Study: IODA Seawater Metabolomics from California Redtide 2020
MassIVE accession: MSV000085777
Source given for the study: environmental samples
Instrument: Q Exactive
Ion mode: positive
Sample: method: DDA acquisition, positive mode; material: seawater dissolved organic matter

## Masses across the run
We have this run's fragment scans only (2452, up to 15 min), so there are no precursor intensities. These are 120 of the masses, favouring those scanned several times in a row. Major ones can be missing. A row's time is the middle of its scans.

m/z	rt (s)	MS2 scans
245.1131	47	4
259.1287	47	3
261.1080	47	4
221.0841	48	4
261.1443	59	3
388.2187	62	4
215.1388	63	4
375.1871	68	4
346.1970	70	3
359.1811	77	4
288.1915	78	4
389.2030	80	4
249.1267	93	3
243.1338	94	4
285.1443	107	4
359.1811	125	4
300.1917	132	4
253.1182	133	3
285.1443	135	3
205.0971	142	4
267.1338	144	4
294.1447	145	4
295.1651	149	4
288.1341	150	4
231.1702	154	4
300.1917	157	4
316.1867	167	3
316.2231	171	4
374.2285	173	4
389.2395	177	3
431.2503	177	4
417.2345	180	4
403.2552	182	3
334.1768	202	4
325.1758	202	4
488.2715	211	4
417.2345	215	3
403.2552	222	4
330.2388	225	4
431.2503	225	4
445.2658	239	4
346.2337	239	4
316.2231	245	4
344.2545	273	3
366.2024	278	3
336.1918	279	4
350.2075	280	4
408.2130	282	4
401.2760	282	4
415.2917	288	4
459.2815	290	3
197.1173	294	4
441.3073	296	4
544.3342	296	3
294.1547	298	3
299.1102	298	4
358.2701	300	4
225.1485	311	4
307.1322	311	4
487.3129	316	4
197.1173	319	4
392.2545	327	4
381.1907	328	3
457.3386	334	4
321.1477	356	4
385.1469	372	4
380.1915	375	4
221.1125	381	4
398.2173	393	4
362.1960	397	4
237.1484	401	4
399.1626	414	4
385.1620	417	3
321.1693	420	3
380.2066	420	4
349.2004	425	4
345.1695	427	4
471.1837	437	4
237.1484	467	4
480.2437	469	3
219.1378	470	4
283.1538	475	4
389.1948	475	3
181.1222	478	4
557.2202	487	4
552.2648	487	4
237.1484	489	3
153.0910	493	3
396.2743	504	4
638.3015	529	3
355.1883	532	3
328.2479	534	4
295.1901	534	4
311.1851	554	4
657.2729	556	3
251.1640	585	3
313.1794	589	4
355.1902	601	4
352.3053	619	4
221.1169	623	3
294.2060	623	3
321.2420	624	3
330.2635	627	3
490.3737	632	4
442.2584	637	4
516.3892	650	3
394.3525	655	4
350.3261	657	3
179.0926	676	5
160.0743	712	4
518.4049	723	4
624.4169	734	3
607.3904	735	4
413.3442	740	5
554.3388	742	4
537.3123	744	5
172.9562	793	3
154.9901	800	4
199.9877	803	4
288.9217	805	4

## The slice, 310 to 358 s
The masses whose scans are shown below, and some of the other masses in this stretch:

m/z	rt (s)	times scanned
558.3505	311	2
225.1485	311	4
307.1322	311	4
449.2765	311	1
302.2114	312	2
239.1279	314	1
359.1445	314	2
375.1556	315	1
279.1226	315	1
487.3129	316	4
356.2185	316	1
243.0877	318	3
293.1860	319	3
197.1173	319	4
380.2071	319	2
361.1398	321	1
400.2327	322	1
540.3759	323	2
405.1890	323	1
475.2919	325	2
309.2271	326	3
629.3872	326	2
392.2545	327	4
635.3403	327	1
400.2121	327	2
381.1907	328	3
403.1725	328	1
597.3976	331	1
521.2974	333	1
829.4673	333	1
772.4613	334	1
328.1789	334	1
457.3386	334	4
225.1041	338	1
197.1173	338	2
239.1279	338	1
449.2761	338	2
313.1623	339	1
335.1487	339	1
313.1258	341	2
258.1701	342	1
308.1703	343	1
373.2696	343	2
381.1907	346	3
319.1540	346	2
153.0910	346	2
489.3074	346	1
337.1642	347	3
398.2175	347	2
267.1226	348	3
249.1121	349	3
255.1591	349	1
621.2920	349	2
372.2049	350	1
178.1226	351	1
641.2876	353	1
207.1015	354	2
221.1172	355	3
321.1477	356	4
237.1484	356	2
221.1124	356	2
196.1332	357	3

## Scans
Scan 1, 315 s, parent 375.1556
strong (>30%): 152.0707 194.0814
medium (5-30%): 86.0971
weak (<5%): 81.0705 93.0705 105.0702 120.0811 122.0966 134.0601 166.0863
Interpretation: Likely formula C19H22N2O6 ([M+H]+, ion C19H23N2O6+). Confidence 0.79.
Fragment ions:
  86.0971: C5H12N+
  152.0707: C8H10NO2+
  194.0814: C10H12NO3+
Structure candidates for C19H22N2O6 [M+H]+, most likely first:
  Cc1c(C=O)[nH]c(Cc2[nH]c(C=O)c(C)c2CCC(=O)O)c1CCC(=O)O, p=46%
  Cc1c(Cc2[nH]c(C=O)c(CCC(=O)O)c2C)[nH]c(C=O)c1CCC(=O)O (in silico), p=3%
  something else, p=51%

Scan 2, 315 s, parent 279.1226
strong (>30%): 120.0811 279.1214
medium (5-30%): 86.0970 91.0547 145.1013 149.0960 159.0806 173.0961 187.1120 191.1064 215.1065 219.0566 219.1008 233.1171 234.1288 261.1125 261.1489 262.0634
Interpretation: Losses from the precursor: H2O to 261.1125, CH2O2 to 233.1171, CH2O2 + H2O to 215.1065. Fragments with one fitting formula: 149.0960 C10H13O+, 145.1013 C11H13+, 120.0811 C8H10N+, 91.0547 C7H7+, 86.0970 C5H12N+. Commonly read as 120.0811 (phenylalanine immonium), 86.0970 (leucine or isoleucine immonium), though other structures fit.

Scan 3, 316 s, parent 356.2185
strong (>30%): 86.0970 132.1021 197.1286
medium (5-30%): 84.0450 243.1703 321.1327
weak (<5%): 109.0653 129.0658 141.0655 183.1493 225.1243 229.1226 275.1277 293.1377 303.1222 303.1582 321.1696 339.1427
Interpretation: Tentative composition C17H30N3O5+. Confidence 0.56.
Fragment ions:
  84.0450: C4H6NO+
  86.0970: C5H12N+
  129.0658: C5H9N2O2+
  132.1021: C6H14NO2+
  197.1286: C10H17N2O2+
  225.1243: C11H17N2O3+
  243.1703: C12H23N2O3+

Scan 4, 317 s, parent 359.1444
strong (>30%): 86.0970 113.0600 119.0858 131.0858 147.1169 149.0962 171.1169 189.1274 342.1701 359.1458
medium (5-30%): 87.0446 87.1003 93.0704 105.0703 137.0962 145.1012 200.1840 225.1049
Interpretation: Tentative formulas, best first: C15H23N2O8+ 0.68. If C15H23N2O8+: assigned ions: 189.1274 C13H17O+, 171.1169 C13H15+, 149.0962 C10H13O+, 147.1169 C11H15+, 145.1012 C11H13+, 137.0962 C9H13O+, 131.0858 C10H11+, 119.0858 C9H11+, 113.0600 C6H9O2+, 105.0703 C8H9+, 93.0704 C7H9+, 87.0446 C4H7O2+, 86.0970 C5H12N+.

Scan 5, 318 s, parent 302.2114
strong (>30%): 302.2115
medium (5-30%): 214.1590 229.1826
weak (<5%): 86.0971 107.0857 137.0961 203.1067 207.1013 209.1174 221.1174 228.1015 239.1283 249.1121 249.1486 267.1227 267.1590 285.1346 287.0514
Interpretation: Tentative formulas, best first: C19H28NO2+ 0.60. If right, neutral C19H27NO2, [M+H]+. If C19H28NO2+: fragment formulas: 214.1590 C15H20N+, 203.1067 C13H15O2+, 137.0961 C9H13O+, 107.0857 C8H11+, 86.0971 C5H12N+.

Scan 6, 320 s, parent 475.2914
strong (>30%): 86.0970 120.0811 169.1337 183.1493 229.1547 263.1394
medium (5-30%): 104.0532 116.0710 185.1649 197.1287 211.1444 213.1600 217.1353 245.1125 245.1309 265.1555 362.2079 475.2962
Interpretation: Tentative composition C25H39N4O5+. Confidence 0.59.
Fragment ions:
  86.0970: C5H12N+
  116.0710: C5H10NO2+
  120.0811: C8H10N+
  169.1337: C9H17N2O+
  183.1493: C10H19N2O+
  185.1649: C10H21N2O+
  197.1287: C10H17N2O2+
  211.1444: C11H19N2O2+
  213.1600: C11H21N2O2+
  229.1547: C11H21N2O3+
  263.1394: C14H19N2O3+
  265.1555: C14H21N2O3+
  362.2079: C19H28N3O4+
  475.2962: precursor

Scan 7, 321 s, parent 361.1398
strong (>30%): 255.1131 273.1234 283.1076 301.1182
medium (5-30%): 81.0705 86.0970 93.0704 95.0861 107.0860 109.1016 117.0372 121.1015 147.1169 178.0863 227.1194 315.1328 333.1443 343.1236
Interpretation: Likely formula C18H20N2O6 ([M+H]+, ion C18H21N2O6+). Confidence 0.80.
Fragment ions:
  81.0705: C6H9+
  86.0970: C5H12N+
  93.0704: C7H9+
  95.0861: C7H11+
  107.0860: C8H11+
  109.1016: C8H13+
  121.1015: C9H13+
  147.1169: C11H15+
  178.0863: C10H12NO2+
  255.1131: C15H15N2O2+
  273.1234: C15H17N2O3+ (loss of C3H4O3)
  283.1076: C16H15N2O3+ (loss of C2H6O3)
  301.1182: C16H17N2O4+ (loss of C2H4O2)
  333.1443: C17H21N2O5+ (loss of CO)

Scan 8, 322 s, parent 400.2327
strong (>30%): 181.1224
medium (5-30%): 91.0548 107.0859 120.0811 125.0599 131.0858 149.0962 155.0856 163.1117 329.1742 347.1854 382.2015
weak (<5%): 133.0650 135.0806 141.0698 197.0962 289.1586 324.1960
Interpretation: Likely formula C20H30O7 ([M+NH4]+, ion C20H34NO7+). Confidence 0.82.
Fragment ions:
  91.0548: C7H7+
  107.0859: C8H11+
  125.0599: C7H9O2+
  131.0858: C10H11+
  133.0650: C9H9O+
  135.0806: C9H11O+
  141.0698: C11H9+
  149.0962: C10H13O+
  155.0856: C12H11+
  163.1117: C11H15O+
  181.1224: C11H17O2+
  197.0962: C14H13O+
  329.1742: C20H25O4+
  347.1854: C20H27O5+ (loss of 2 H2O + NH3)

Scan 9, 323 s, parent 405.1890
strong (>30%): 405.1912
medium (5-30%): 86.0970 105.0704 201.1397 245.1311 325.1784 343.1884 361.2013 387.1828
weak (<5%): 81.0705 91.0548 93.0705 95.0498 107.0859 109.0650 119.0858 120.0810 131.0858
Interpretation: Comes out with scan 8, and the two masses fit one molecule, C20H30O7, as [M+NH4]+ there and [M+Na]+ here. Going by this scan only: Fragments with one fitting formula: 131.0858 C10H11+, 120.0810 C8H10N+, 119.0858 C9H11+, 109.0650 C7H9O+, 107.0859 C8H11+, 105.0704 C8H9+, 95.0498 C6H7O+, 93.0705 C7H9+, 91.0548 C7H7+, 86.0970 C5H12N+, 81.0705 C6H9+. Commonly read as 120.0810 (phenylalanine immonium), 91.0548 (benzyl or tropylium), 86.0970 (leucine or isoleucine immonium), though other structures fit.

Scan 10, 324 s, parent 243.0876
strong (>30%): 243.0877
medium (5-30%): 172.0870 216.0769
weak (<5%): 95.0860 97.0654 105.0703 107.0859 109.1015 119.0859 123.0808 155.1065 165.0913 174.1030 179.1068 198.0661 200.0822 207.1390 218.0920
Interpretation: [M+H]+ of C12H10N4O2, probably lumichrome, Cc1cc2nc3[nH]c(=O)[nH]c(=O)c3nc2cc1C. Confidence 0.75.
Fragment ions:
  105.0703: C8H9+
  119.0859: C9H11+
  172.0870: C10H10N3+ (loss of C2HNO2)
  198.0661: C11H8N3O+ (loss of CH3NO)
  200.0822: C11H10N3O+ (loss of HNCO)
  216.0769: C11H10N3O2+ (loss of HCN)
  243.0877: precursor
Structure candidates for C12H10N4O2 [M+H]+, most likely first:
  lumichrome, Cc1cc2nc3[nH]c(=O)[nH]c(=O)c3nc2cc1C, p=75%
  8,9-dimethyl-1H-pyrimido[5,4-c]cinnoline-2,4-dione, Cc1cc2nnc3c(=O)[nH]c(=O)[nH]c3c2cc1C, p=5%
  something else, p=20%

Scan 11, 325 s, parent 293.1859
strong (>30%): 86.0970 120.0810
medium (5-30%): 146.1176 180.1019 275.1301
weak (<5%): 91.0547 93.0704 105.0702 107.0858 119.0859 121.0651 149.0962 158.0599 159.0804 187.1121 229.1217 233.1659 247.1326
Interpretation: Tentatively COC(=O)C(Cc1ccccc1)NC(=O)C(N)CC(C)C or a related isomer (C16H24N2O3, [M+H]+). Confidence 0.64.
Fragment ions:
  86.0970: C5H12N+
  120.0810: C8H10N+
  121.0651: C8H9O+
  146.1176: C7H16NO2+
  159.0804: C11H11O+
  180.1019: C10H14NO2+

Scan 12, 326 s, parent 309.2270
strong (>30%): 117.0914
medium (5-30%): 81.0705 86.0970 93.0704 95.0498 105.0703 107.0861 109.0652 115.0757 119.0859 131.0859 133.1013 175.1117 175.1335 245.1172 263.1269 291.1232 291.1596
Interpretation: Fragments with one fitting formula: 119.0859 C9H11+, 117.0914 C6H13O2+, 109.0652 C7H9O+, 107.0861 C8H11+, 105.0703 C8H9+, 95.0498 C6H7O+, 93.0704 C7H9+, 86.0970 C5H12N+, 81.0705 C6H9+.

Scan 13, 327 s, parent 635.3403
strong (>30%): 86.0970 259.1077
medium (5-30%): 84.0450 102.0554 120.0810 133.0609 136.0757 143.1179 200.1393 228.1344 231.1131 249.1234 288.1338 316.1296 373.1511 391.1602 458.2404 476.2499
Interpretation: Likely formula C30H46N6O9 ([M+H]+, ion C30H47N6O9+). Confidence 0.78.
Fragment ions:
  84.0450: C4H6NO+
  86.0970: C5H12N+
  102.0554: C4H8NO2+
  120.0810: C8H10N+
  133.0609: C4H9N2O3+
  136.0757: C8H10NO+
  143.1179: C7H15N2O+
  200.1393: C9H18N3O2+
  228.1344: C10H18N3O3+
  231.1131: C13H15N2O2+
  249.1234: C13H17N2O3+
  259.1077: C14H15N2O3+
  288.1338: C15H18N3O3+
  316.1296: C16H18N3O4+
  476.2499: C23H34N5O6+

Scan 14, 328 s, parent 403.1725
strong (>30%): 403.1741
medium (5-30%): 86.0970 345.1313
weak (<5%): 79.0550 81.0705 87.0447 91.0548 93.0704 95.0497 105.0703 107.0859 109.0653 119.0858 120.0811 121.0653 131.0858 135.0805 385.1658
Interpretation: Fragments with one fitting formula: 135.0805 C9H11O+, 131.0858 C10H11+, 121.0653 C8H9O+, 120.0811 C8H10N+, 119.0858 C9H11+, 109.0653 C7H9O+, 107.0859 C8H11+, 105.0703 C8H9+, 95.0497 C6H7O+, 93.0704 C7H9+, 91.0548 C7H7+, 86.0970 C5H12N+, 81.0705 C6H9+. Commonly read as 120.0811 (phenylalanine immonium), 91.0548 (benzyl or tropylium), 86.0970 (leucine or isoleucine immonium), though other structures fit.

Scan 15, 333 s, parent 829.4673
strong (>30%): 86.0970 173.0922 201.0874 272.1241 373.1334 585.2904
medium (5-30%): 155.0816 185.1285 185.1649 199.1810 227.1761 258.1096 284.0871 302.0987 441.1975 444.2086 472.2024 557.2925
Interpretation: Likely formula C37H64N8O13 ([M+H]+, ion C37H65N8O13+). Confidence 0.81.
Fragment ions:
  86.0970: C5H12N+
  155.0816: C7H11N2O2+
  173.0922: C7H13N2O3+
  185.1285: C9H17N2O2+
  185.1649: C10H21N2O+
  199.1810: C11H23N2O+
  201.0874: C8H13N2O4+
  227.1761: C12H23N2O2+
  272.1241: C11H18N3O5+
  302.0987: C11H16N3O7+
  472.2024: C18H34NO13+

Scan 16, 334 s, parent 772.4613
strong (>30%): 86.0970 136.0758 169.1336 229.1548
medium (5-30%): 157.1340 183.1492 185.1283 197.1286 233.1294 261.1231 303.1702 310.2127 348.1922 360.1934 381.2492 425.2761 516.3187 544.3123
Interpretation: Tentative composition C39H62N7O9+. Confidence 0.69.
Fragment ions:
  86.0970: C5H12N+
  136.0758: C8H10NO+
  157.1340: C8H17N2O+
  169.1336: C9H17N2O+
  183.1492: C10H19N2O+
  185.1283: C9H17N2O2+
  197.1286: C10H17N2O2+
  229.1548: C11H21N2O3+
  233.1294: C13H17N2O2+
  261.1231: C14H17N2O3+
  303.1702: C17H23N2O3+
  310.2127: C16H28N3O3+
  348.1922: C18H26N3O4+
  544.3123: C28H42N5O6+

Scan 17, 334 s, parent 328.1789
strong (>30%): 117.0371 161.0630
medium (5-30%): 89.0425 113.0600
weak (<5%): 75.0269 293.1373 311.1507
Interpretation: Fragments with one fitting formula: 113.0600 C6H9O2+. Tentative formulas, best first: C13H30NO6S+ 0.15.

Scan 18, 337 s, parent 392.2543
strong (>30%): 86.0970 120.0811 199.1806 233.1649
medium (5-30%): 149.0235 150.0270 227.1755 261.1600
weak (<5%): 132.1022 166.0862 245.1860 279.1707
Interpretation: Tentatively Phe-Leu-Ile, CCC(C)C(NC(=O)C(CC(C)C)NC(=O)C(N)Cc1ccccc1)C(=O)O or a related isomer (C21H33N3O4, [M+H]+). Confidence 0.52.
Fragment ions:
  86.0970: C5H12N+
  120.0811: C8H10N+
  149.0235: C8H5O3+
  199.1806: C11H23N2O+
  227.1755: C12H23N2O2+
  233.1649: C14H21N2O+
  261.1600: C15H21N2O2+
  279.1707: C15H23N2O3+

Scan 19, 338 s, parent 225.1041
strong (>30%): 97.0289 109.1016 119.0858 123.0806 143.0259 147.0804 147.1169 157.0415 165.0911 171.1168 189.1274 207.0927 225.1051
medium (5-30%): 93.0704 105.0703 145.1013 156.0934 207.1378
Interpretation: Likely formula C13H17ClO ([M+H]+, ion C13H18ClO+). Confidence 0.87.
Fragment ions:
  93.0704: C7H9+
  105.0703: C8H9+
  109.1016: C8H13+
  119.0858: C9H11+
  123.0806: C8H11O+
  143.0259: C7H8ClO+ (loss of C6H10)
  145.1013: C11H13+ (loss of C2H5ClO)
  147.0804: C10H11O+ (loss of C3H7Cl)
  147.1169: C11H15+ (loss of C2H3ClO)
  157.0415: C8H10ClO+ (loss of C5H8)
  171.1168: C13H15+
  189.1274: C13H17O+ (loss of HCl)
  225.1051: precursor

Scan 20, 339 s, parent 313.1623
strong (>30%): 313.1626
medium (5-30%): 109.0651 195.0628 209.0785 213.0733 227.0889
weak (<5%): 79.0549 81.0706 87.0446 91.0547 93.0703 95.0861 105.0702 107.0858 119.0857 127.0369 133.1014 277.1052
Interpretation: Tentative composition C14H26NaO6+. Confidence 0.59.
Fragment ions:
  79.0549: C6H7+
  81.0706: C6H9+
  87.0446: C4H7O2+
  91.0547: C7H7+
  93.0703: C7H9+
  95.0861: C7H11+
  105.0702: C8H9+
  107.0858: C8H11+
  109.0651: C7H9O+
  119.0857: C9H11+
  127.0369: C4H8NaO3+
  133.1014: C10H13+
  195.0628: C8H12NaO4+
  209.0785: C9H14NaO4+
  213.0733: C8H14NaO5+
  227.0889: C9H16NaO5+ (loss of C5H10O)
  313.1626: precursor

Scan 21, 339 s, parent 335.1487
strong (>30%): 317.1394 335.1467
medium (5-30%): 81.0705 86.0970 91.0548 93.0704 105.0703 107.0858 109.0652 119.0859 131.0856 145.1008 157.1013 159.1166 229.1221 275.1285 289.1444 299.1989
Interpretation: Losses from the precursor: H2O to 317.1394, CH2O2 to 289.1444, C2H4O2 to 275.1285, C6H8O6 to 159.1166. Fragments with one fitting formula: 159.1166 C12H15+, 157.1013 C12H13+, 145.1008 C11H13+, 131.0856 C10H11+, 119.0859 C9H11+, 109.0652 C7H9O+, 107.0858 C8H11+, 105.0703 C8H9+, 93.0704 C7H9+, 91.0548 C7H7+, 86.0970 C5H12N+, 81.0705 C6H9+. Commonly read as 91.0548 (benzyl or tropylium), 86.0970 (leucine or isoleucine immonium), though other structures fit.

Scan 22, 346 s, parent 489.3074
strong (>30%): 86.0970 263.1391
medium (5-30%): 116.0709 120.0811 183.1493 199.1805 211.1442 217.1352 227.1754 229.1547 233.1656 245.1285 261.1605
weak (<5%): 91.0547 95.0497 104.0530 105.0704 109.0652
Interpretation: Tentative composition C26H41N4O5+. This scan alone may not settle the call. Confidence 0.84.
Fragment ions:
  86.0970: C5H12N+
  109.0652: C7H9O+
  116.0709: C5H10NO2+
  120.0811: C8H10N+
  183.1493: C10H19N2O+
  199.1805: C11H23N2O+
  211.1442: C11H19N2O2+
  227.1754: C12H23N2O2+
  229.1547: C11H21N2O3+
  233.1656: C14H21N2O+
  245.1285: C14H17N2O2+
  261.1605: C15H21N2O2+
  263.1391: C14H19N2O3+

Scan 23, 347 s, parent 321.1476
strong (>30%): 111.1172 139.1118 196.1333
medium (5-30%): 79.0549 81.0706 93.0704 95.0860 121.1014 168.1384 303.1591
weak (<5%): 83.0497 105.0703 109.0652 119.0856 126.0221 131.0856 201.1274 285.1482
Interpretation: Tentative composition C13H25N2O5S+. Confidence 0.56.
Fragment ions:
  79.0549: C6H7+
  81.0706: C6H9+
  83.0497: C5H7O+
  93.0704: C7H9+
  95.0860: C7H11+
  105.0703: C8H9+
  109.0652: C7H9O+
  111.1172: C8H15+
  119.0856: C9H11+
  121.1014: C9H13+
  126.0221: C2H8NO3S+
  139.1118: C9H15O+
  168.1384: C10H18NO+
  196.1333: C11H18NO2+
Structure candidates for C13H24N2O5S [M+H]+, most likely first:
  CCCCCCC=CC(=O)NCC(=O)NCCS(=O)(=O)O (in silico), p=14%
  something else, p=86%

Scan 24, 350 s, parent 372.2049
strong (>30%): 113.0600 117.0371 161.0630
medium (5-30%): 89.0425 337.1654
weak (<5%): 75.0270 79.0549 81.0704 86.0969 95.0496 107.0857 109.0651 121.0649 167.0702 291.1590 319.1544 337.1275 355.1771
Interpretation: Fragments with one fitting formula: 113.0600 C6H9O2+. Tentative formulas, best first: C15H34NO7S+ 0.14.

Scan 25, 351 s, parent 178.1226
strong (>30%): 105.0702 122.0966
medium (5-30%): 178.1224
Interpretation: Likely formula C11H15NO ([M+H]+, ion C11H16NO+). Confidence 0.84.
Fragment ions:
  105.0702: C8H9+ (loss of C3H7NO)
  122.0966: C8H12N+ (loss of C3H4O)
  178.1224: precursor
Structure candidates for C11H15NO [M+H]+, most likely first:
  N-Phenethylpropionamide, CCC(=O)NCCc1ccccc1, p=31%
  something else, p=69%

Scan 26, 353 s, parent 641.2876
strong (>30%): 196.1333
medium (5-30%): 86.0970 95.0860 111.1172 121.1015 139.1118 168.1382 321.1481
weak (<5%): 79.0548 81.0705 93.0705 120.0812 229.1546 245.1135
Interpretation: Tentative composition C26H49N4O10S2+. Confidence 0.61.
Fragment ions:
  86.0970: C5H12N+
  95.0860: C7H11+
  111.1172: C8H15+
  121.1015: C9H13+
  139.1118: C9H15O+
  168.1382: C10H18NO+
  196.1333: C11H18NO2+
Structure candidates for C13H24N2O5S [2M+H]+, most likely first:
  CCCCCCC=CC(=O)NCC(=O)NCCS(=O)(=O)O (in silico), p=12%
  something else, p=88%

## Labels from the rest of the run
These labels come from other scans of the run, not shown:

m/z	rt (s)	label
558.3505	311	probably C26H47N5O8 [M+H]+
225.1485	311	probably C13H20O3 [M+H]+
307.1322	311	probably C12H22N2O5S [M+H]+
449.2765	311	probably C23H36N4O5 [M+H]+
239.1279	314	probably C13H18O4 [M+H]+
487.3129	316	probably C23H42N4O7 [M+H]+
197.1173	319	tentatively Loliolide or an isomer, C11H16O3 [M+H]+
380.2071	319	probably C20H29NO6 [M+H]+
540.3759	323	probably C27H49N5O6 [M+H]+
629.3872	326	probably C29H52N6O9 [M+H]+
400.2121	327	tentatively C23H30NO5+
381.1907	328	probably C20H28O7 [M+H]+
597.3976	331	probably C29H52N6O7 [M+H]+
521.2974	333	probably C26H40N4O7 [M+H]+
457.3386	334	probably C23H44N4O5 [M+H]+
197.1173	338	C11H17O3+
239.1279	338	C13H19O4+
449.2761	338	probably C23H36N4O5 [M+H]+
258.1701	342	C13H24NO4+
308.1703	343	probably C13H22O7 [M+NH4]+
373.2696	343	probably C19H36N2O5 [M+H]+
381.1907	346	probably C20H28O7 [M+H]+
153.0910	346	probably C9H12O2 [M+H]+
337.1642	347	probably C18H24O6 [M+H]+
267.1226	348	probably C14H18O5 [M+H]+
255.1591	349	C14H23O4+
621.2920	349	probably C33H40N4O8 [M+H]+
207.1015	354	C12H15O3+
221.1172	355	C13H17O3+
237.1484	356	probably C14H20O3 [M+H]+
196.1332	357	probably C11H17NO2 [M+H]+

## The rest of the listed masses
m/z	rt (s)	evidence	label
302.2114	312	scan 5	no label
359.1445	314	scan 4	no label
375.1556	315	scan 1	probably C19H22N2O6 [M+H]+
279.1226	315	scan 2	no label
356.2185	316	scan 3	tentatively C17H30N3O5+
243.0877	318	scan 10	likely lumichrome, C12H10N4O2 [M+H]+
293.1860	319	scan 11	tentatively COC(=O)C(Cc1ccccc1)NC(=O)C(N)CC(C)C or an isomer, C16H24N2O3 [M+H]+
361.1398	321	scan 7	probably C18H20N2O6 [M+H]+
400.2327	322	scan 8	probably C20H30O7 [M+NH4]+
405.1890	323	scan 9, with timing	probably [M+Na]+ of the molecule that gives 400.2327 (C20H30O7)
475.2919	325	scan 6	tentatively C25H39N4O5+
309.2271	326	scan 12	no label
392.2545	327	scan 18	tentatively Phe-Leu-Ile or an isomer, C21H33N3O4 [M+H]+
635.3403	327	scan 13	probably C30H46N6O9 [M+H]+
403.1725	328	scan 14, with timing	probably [M+Na]+ of the molecule that gives 381.1907 (C20H28O7)
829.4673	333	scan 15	probably C37H64N8O13 [M+H]+
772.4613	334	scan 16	tentatively C39H62N7O9+
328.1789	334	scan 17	no label
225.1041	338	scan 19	probably C13H17ClO [M+H]+
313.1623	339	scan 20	tentatively C14H26NaO6+
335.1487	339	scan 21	no label
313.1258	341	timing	probably [M+Na]+ of the molecule that gives 308.1703 (C13H22O7)
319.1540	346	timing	probably [M+H-H2O]+ of the molecule that gives 337.1642 (C18H24O6)
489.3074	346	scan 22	tentatively C26H41N4O5+
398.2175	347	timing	probably [M+NH4]+ of the molecule that gives 381.1907 (C20H28O7)
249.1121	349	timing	probably [M+H-H2O]+ of the molecule that gives 267.1226 (C14H18O5)
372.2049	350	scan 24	no label
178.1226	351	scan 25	probably C11H15NO [M+H]+
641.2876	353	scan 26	tentatively C26H49N4O10S2+
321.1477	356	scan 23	tentatively C13H25N2O5S+
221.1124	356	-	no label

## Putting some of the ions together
- At 322 s, 2 masses probably come from one molecule, C20H30O7: 400.2327 [M+NH4]+ and 405.1890 [M+Na]+.
- At 328 s, 2 masses probably come from one molecule, C20H28O7: 381.1907 [M+H]+ and 403.1725 [M+Na]+.
- At 343 s, 2 masses probably come from one molecule, C13H22O7: 308.1703 [M+NH4]+ and 313.1258 [M+Na]+.
- At 346 s, 2 masses probably come from one molecule, C20H28O7: 381.1907 [M+H]+ and 398.2175 [M+NH4]+.
- At 347 s, 2 masses probably come from one molecule, C18H24O6: 337.1642 [M+H]+ and 319.1540 [M+H-H2O]+.
- At 348 s, 2 masses probably come from one molecule, C14H18O5: 267.1226 [M+H]+ and 249.1121 [M+H-H2O]+.